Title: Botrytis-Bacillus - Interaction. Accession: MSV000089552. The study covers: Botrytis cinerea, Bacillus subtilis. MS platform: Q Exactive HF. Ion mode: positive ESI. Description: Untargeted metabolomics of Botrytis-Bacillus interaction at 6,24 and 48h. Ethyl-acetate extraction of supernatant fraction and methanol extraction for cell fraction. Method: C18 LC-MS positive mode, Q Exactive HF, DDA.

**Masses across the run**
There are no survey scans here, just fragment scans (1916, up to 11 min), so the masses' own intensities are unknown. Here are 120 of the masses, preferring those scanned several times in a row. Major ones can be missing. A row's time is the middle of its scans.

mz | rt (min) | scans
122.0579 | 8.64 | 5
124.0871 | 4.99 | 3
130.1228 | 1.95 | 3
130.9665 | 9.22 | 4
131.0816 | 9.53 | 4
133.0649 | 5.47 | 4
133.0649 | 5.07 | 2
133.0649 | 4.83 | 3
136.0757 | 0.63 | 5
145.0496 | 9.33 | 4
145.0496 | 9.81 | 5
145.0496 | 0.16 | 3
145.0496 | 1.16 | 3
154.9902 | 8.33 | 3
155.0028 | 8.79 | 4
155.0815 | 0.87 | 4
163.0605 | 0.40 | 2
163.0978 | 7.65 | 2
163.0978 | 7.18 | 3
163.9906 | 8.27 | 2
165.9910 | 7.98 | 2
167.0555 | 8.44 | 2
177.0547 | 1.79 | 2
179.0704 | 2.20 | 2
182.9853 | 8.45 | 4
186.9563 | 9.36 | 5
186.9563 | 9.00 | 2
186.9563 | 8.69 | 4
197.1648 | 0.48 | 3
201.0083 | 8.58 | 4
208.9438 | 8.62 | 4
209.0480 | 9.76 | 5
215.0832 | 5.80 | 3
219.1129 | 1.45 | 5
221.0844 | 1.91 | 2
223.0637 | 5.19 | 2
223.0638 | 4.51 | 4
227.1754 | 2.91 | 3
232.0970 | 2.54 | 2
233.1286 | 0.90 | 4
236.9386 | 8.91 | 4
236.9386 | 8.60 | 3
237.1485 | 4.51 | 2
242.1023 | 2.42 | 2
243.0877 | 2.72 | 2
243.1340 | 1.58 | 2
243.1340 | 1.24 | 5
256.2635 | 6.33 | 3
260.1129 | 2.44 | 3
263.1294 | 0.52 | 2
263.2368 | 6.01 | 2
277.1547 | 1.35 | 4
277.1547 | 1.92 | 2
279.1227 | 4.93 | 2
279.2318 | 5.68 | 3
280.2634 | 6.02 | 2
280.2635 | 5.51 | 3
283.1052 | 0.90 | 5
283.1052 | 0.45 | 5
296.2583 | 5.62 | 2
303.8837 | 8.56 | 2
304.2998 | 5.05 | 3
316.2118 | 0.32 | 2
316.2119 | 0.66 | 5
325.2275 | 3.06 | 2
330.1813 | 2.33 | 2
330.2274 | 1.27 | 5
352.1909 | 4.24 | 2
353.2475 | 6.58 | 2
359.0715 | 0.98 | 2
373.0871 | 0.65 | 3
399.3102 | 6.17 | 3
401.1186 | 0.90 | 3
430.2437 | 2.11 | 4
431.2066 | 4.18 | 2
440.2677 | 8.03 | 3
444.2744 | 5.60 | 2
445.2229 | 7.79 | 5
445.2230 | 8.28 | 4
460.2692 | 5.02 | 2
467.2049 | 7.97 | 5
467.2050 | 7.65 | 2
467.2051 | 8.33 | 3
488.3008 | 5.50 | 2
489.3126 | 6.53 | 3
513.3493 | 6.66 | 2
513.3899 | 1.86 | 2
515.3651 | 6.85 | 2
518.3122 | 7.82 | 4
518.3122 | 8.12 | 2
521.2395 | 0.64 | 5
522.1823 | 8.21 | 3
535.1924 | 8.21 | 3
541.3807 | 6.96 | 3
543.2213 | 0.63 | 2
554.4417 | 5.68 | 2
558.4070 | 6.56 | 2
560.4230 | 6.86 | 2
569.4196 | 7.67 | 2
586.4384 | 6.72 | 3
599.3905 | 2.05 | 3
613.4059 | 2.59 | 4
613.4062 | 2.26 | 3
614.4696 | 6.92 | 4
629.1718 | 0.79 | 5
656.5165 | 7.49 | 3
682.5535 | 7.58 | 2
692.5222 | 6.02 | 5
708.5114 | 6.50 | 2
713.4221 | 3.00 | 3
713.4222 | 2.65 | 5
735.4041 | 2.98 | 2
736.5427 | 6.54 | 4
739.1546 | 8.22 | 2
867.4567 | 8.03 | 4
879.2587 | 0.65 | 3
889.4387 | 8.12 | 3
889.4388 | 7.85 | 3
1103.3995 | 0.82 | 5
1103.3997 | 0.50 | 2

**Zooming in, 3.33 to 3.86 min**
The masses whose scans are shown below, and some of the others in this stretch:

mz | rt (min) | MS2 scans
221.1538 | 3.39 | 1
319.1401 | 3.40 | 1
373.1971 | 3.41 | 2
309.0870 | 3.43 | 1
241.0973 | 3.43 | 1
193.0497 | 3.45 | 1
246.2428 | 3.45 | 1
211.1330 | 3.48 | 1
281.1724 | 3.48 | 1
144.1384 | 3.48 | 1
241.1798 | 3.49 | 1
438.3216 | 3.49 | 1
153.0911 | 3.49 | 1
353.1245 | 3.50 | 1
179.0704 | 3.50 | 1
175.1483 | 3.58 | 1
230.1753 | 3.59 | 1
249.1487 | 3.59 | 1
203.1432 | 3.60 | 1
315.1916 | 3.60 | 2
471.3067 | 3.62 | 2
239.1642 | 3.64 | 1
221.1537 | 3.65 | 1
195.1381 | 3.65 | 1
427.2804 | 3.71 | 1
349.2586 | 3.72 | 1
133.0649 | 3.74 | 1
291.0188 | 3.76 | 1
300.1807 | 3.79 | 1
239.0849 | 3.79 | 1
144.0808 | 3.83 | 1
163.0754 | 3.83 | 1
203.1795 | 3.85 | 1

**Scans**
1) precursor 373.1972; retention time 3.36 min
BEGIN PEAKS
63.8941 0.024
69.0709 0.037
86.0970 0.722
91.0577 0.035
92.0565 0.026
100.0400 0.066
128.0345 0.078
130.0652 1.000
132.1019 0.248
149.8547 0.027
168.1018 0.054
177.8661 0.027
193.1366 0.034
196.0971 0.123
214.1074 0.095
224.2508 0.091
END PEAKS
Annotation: Likely formula C17H28N2O7 ([M+H]+, ion C17H29N2O7+). Confidence 0.94. Likely class: Carboxylic acids and derivatives.
Candidates for C17H28N2O7 [M+H]+, with the chance of each: CCC(C)C(NC(=O)C(NC(=O)C(=O)CCC(=O)O)C(C)CC)C(=O)O (in silico) 0.10 | none of these 0.90
Annotated peaks: 214.1074 C10H16NO4+ | 196.0971 C10H14NO3+ | 168.1018 C9H14NO2+ | 132.1019 C6H14NO2+ | 130.0652 C9H8N+ | 128.0345 C5H6NO3+ | 100.0400 C4H6NO2+ | 86.0970 C5H12N+

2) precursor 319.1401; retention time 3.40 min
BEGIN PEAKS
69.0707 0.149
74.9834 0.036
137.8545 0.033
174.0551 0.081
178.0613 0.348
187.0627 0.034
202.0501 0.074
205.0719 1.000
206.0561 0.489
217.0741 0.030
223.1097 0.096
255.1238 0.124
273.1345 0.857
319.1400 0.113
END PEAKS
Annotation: Likely formula C15H18N4O4 ([M+H]+, ion C15H19N4O4+). Confidence 0.98.
Candidates for C15H18N4O4 [M+H]+, with the chance of each: CCC(C)C(NC(=O)c1ccc2nc(C)[nH]c(=O)c2n1)C(=O)O (in silico) 0.15 | none of these 0.85
Annotated peaks: 319.1400 precursor | 273.1345 C14H17N4O2+ loss of CH2O2 | 255.1238 C14H15N4O+ loss of CH2O2 + H2O | 206.0561 C9H8N3O3+ | 205.0719 C9H9N4O2+ | 202.0501 C11H8NO3+ | 178.0613 C8H8N3O2+ | 174.0551 C10H8NO2+ | 69.0707 C5H9+

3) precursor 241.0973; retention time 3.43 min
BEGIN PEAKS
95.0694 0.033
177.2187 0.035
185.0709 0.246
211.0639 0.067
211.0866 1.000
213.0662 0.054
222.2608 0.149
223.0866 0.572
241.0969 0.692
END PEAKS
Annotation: Likely formula C14H12N2O2 ([M+H]+, ion C14H13N2O2+). Confidence 0.99.
Candidates for C14H12N2O2 [M+H]+, with the chance of each: 3-hydroxy-1-(9H-pyrido[3,4-b]indol-1-yl)propan-1-one, O=C(CCO)c1nccc2c1[nH]c1ccccc12 (in silico) 0.21 | none of these 0.79
Annotated peaks: 241.0969 precursor | 223.0866 C14H11N2O+ loss of H2O | 213.0662 C12H9N2O2+ loss of C2H4 | 211.0866 C13H11N2O+ loss of CH2O | 185.0709 C11H9N2O+ loss of C3H4O

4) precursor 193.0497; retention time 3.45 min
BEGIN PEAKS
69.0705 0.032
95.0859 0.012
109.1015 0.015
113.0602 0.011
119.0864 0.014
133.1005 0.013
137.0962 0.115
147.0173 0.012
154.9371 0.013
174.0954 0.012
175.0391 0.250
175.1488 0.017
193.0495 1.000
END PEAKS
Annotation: Likely formula C10H8O4 ([M+H]+, ion C10H9O4+). Confidence 0.94.
Candidates for C10H8O4 [M+H]+, with the chance of each: Methylenedioxycinnamic acid, O=C(O)C=Cc1ccc2c(c1)OCO2 0.22 | 7-hydroxy-6-(hydroxymethyl)-2H-chromen-2-one, O=c1ccc2cc(CO)c(O)cc2o1 0.06 | none of these 0.72
Annotated peaks: 193.0495 precursor | 175.0391 C10H7O3+ loss of H2O

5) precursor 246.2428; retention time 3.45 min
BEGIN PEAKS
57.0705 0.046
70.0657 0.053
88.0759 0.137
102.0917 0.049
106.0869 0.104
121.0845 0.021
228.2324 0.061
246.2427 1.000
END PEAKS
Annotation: Ion formula C14H32NO2+; adduct and structure open. Confidence 1.00.
Annotated peaks: 246.2427 precursor | 228.2324 C14H30NO+ loss of H2O | 57.0705 C4H9+

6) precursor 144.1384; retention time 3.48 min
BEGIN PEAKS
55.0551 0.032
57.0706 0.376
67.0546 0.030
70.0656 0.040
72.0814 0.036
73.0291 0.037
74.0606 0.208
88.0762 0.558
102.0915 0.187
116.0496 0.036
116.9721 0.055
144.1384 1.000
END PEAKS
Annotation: Likely formula C8H17NO ([M+H]+, ion C8H18NO+). Confidence 0.85.
Annotated peaks: 144.1384 precursor | 102.0915 C5H12NO+ loss of C3H6 | 88.0762 C4H10NO+ loss of C4H8 | 74.0606 C3H8NO+ loss of C5H10 | 72.0814 C4H10N+ loss of C4H8O | 70.0656 C4H8N+ loss of C4H10O | 67.0546 C5H7+ | 57.0706 C4H9+ loss of C4H9NO | 55.0551 C4H7+ loss of C4H11NO

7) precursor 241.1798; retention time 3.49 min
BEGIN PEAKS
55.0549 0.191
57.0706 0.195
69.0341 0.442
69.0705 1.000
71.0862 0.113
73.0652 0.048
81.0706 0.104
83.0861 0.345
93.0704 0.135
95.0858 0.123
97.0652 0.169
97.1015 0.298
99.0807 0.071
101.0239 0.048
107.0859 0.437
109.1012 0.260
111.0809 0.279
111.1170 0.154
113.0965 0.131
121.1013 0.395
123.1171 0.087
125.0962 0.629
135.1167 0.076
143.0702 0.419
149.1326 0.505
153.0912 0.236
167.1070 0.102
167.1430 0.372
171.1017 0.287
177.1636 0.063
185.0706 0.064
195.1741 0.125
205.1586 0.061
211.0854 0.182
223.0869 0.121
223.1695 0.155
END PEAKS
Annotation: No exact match. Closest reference: FA 14:1 ([M+H]+ 227.2006), shifted by +13.9793 (+O -H2). Likely C14H24O3, observed as [M+H]+. The link is tentative.
Annotated peaks: 223.1695 C14H23O2+ loss of H2O | 205.1586 C14H21O+ loss of 2 H2O | 167.1070 C10H15O2+ loss of C4H10O | 153.0912 C9H13O2+ loss of C5H12O | 149.1326 C11H17+ loss of C3H8O3 | 135.1167 C10H15+ | 125.0962 C8H13O+ | 123.1171 C9H15+ | 121.1013 C9H13+ | 113.0965 C7H13O+ | 111.1170 C8H15+ | 111.0809 C7H11O+ | 109.1012 C8H13+ | 107.0859 C8H11+ | 99.0807 C6H11O+ | 97.1015 C7H13+ | 97.0652 C6H9O+ | 95.0858 C7H11+ | 93.0704 C7H9+ | 83.0861 C6H11+ | 81.0706 C6H9+ | 73.0652 C4H9O+ | 71.0862 C5H11+ | 69.0705 C5H9+ | 69.0341 C4H5O+ | 57.0706 C4H9+ | 55.0549 C4H7+

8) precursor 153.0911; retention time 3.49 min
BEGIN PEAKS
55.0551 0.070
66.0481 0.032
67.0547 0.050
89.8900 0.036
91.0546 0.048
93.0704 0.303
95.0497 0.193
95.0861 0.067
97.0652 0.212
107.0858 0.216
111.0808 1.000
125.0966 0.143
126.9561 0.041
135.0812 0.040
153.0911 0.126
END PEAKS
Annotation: Ion formula C9H13O2+; adduct and structure open. Confidence 1.00.
Annotated peaks: 153.0911 precursor | 135.0812 C9H11O+ loss of H2O | 125.0966 C8H13O+ loss of CO | 111.0808 C7H11O+ loss of C2H2O | 107.0858 C8H11+ loss of CH2O2 | 97.0652 C6H9O+ loss of C3H4O | 95.0861 C7H11+ loss of C2H2O2 | 95.0497 C6H7O+ loss of C3H6O | 93.0704 C7H9+ loss of C2H4O2 | 91.0546 C7H7+ loss of C2H6O2 | 67.0547 C5H7+ loss of C4H6O2 | 55.0551 C4H7+ loss of C5H6O2

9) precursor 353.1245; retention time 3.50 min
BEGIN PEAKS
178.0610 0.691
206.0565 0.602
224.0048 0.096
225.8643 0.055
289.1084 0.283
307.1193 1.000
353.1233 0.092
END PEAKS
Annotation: Ion formula probably C18H17N4O4+. Confidence 0.78.
Annotated peaks: 353.1233 precursor | 307.1193 C17H15N4O2+ loss of CH2O2 | 289.1084 C17H13N4O+ loss of CH2O2 + H2O | 206.0565 C9H8N3O3+ | 178.0610 C8H8N3O2+

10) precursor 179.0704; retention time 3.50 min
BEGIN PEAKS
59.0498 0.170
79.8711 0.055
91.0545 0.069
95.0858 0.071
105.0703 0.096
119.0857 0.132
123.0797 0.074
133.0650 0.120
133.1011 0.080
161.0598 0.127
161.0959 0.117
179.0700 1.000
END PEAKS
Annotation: Likely formula C10H10O3 ([M+H]+, ion C10H11O3+). Confidence 0.75.
Annotated peaks: 179.0700 precursor | 161.0598 C10H9O2+ loss of H2O | 133.0650 C9H9O+ loss of CH2O2 | 123.0797 C8H11O+ loss of C2O2 | 105.0703 C8H9+ loss of C2H2O3 | 95.0858 C7H11+ loss of C3O3 | 91.0545 C7H7+ loss of C3H4O3 | 59.0498 C3H7O+

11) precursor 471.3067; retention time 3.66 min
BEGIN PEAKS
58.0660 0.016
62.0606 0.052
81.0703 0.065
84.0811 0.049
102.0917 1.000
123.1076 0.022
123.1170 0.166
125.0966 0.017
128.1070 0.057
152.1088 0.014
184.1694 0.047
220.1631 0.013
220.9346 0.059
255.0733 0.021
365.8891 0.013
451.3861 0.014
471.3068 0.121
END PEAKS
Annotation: Ion formula probably C24H43N2O7+. Confidence 0.80.
Annotated peaks: 471.3068 precursor | 184.1694 C11H22NO+ | 128.1070 C7H14NO+ | 123.1170 C9H15+ | 102.0917 C5H12NO+ | 84.0811 C5H10N+ | 81.0703 C6H9+ | 62.0606 C2H8NO+

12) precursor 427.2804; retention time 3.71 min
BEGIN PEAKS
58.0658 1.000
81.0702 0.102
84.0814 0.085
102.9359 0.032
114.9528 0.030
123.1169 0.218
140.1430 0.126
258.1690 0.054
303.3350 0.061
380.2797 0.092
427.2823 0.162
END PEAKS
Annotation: Likely formula C22H38N2O6 ([M+H]+, ion C22H39N2O6+). Confidence 0.76.
Annotated peaks: 427.2823 precursor | 140.1430 C9H18N+ | 123.1169 C9H15+ | 84.0814 C5H10N+ | 81.0702 C6H9+ | 58.0658 C3H8N+

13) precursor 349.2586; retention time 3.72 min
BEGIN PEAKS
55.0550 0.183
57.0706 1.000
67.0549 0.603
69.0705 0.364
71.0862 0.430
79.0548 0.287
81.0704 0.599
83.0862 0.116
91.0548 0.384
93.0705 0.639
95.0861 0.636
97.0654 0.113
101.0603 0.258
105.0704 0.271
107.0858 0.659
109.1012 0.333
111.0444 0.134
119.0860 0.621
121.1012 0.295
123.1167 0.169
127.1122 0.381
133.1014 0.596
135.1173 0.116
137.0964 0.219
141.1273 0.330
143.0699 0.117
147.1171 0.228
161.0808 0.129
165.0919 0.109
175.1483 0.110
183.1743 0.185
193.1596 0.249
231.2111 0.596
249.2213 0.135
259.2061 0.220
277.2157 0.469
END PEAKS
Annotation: Fragments with one fitting formula: 147.1171 C11H15+, 141.1273 C9H17O+, 137.0964 C9H13O+, 135.1173 C10H15+, 133.1014 C10H13+, 127.1122 C8H15O+, 123.1167 C9H15+, 121.1012 C9H13+, 119.0860 C9H11+, 111.0444 C6H7O2+, 109.1012 C8H13+, 107.0858 C8H11+, 105.0704 C8H9+, 101.0603 C5H9O2+, 97.0654 C6H9O+, 95.0861 C7H11+, 93.0705 C7H9+, 91.0548 C7H7+, 81.0704 C6H9+, 79.0548 C6H7+, 71.0862 C5H11+, 67.0549 C5H7+.

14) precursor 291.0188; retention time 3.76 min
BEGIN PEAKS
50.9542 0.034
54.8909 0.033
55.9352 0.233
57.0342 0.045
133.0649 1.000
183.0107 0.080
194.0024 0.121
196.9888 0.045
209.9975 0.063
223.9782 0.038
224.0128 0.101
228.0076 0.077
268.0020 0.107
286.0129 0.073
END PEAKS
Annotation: Reads as iron adduct ion (FeC13H12N2ONa+). Confidence 0.62.

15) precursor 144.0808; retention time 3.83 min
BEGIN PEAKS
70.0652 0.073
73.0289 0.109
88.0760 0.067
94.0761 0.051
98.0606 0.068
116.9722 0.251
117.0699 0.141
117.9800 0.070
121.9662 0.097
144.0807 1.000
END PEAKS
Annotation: Ion formula C10H10N+; adduct and structure open. Possibly formed in the source.

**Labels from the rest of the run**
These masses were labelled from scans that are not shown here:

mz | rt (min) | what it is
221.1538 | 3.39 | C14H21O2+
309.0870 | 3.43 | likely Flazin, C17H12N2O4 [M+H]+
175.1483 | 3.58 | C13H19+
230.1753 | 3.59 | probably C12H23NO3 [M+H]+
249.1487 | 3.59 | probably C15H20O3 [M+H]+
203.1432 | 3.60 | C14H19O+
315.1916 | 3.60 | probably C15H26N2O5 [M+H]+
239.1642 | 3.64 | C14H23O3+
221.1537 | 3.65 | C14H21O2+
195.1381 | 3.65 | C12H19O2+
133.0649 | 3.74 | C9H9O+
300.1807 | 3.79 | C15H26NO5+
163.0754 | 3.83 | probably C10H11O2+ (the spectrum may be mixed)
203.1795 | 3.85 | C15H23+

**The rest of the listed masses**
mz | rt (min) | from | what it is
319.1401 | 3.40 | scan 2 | probably C15H18N4O4 [M+H]+
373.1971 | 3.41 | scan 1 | probably C17H28N2O7 [M+H]+
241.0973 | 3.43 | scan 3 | probably C14H12N2O2 [M+H]+
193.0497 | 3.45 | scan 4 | probably C10H8O4 [M+H]+
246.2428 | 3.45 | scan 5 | C14H32NO2+
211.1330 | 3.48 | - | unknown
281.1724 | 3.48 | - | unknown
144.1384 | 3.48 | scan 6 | probably C8H17NO [M+H]+
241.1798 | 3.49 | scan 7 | probably C14H24O3 [M+H]+
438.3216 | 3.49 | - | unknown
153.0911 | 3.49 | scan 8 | C9H13O2+
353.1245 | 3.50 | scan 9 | tentatively C18H17N4O4+
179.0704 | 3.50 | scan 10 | probably C10H10O3 [M+H]+
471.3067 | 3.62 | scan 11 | tentatively C24H43N2O7+
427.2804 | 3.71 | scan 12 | probably C22H38N2O6 [M+H]+
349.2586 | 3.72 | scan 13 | unknown
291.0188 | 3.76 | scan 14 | probably an iron adduct ion
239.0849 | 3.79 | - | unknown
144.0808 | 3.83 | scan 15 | probably C10H10N+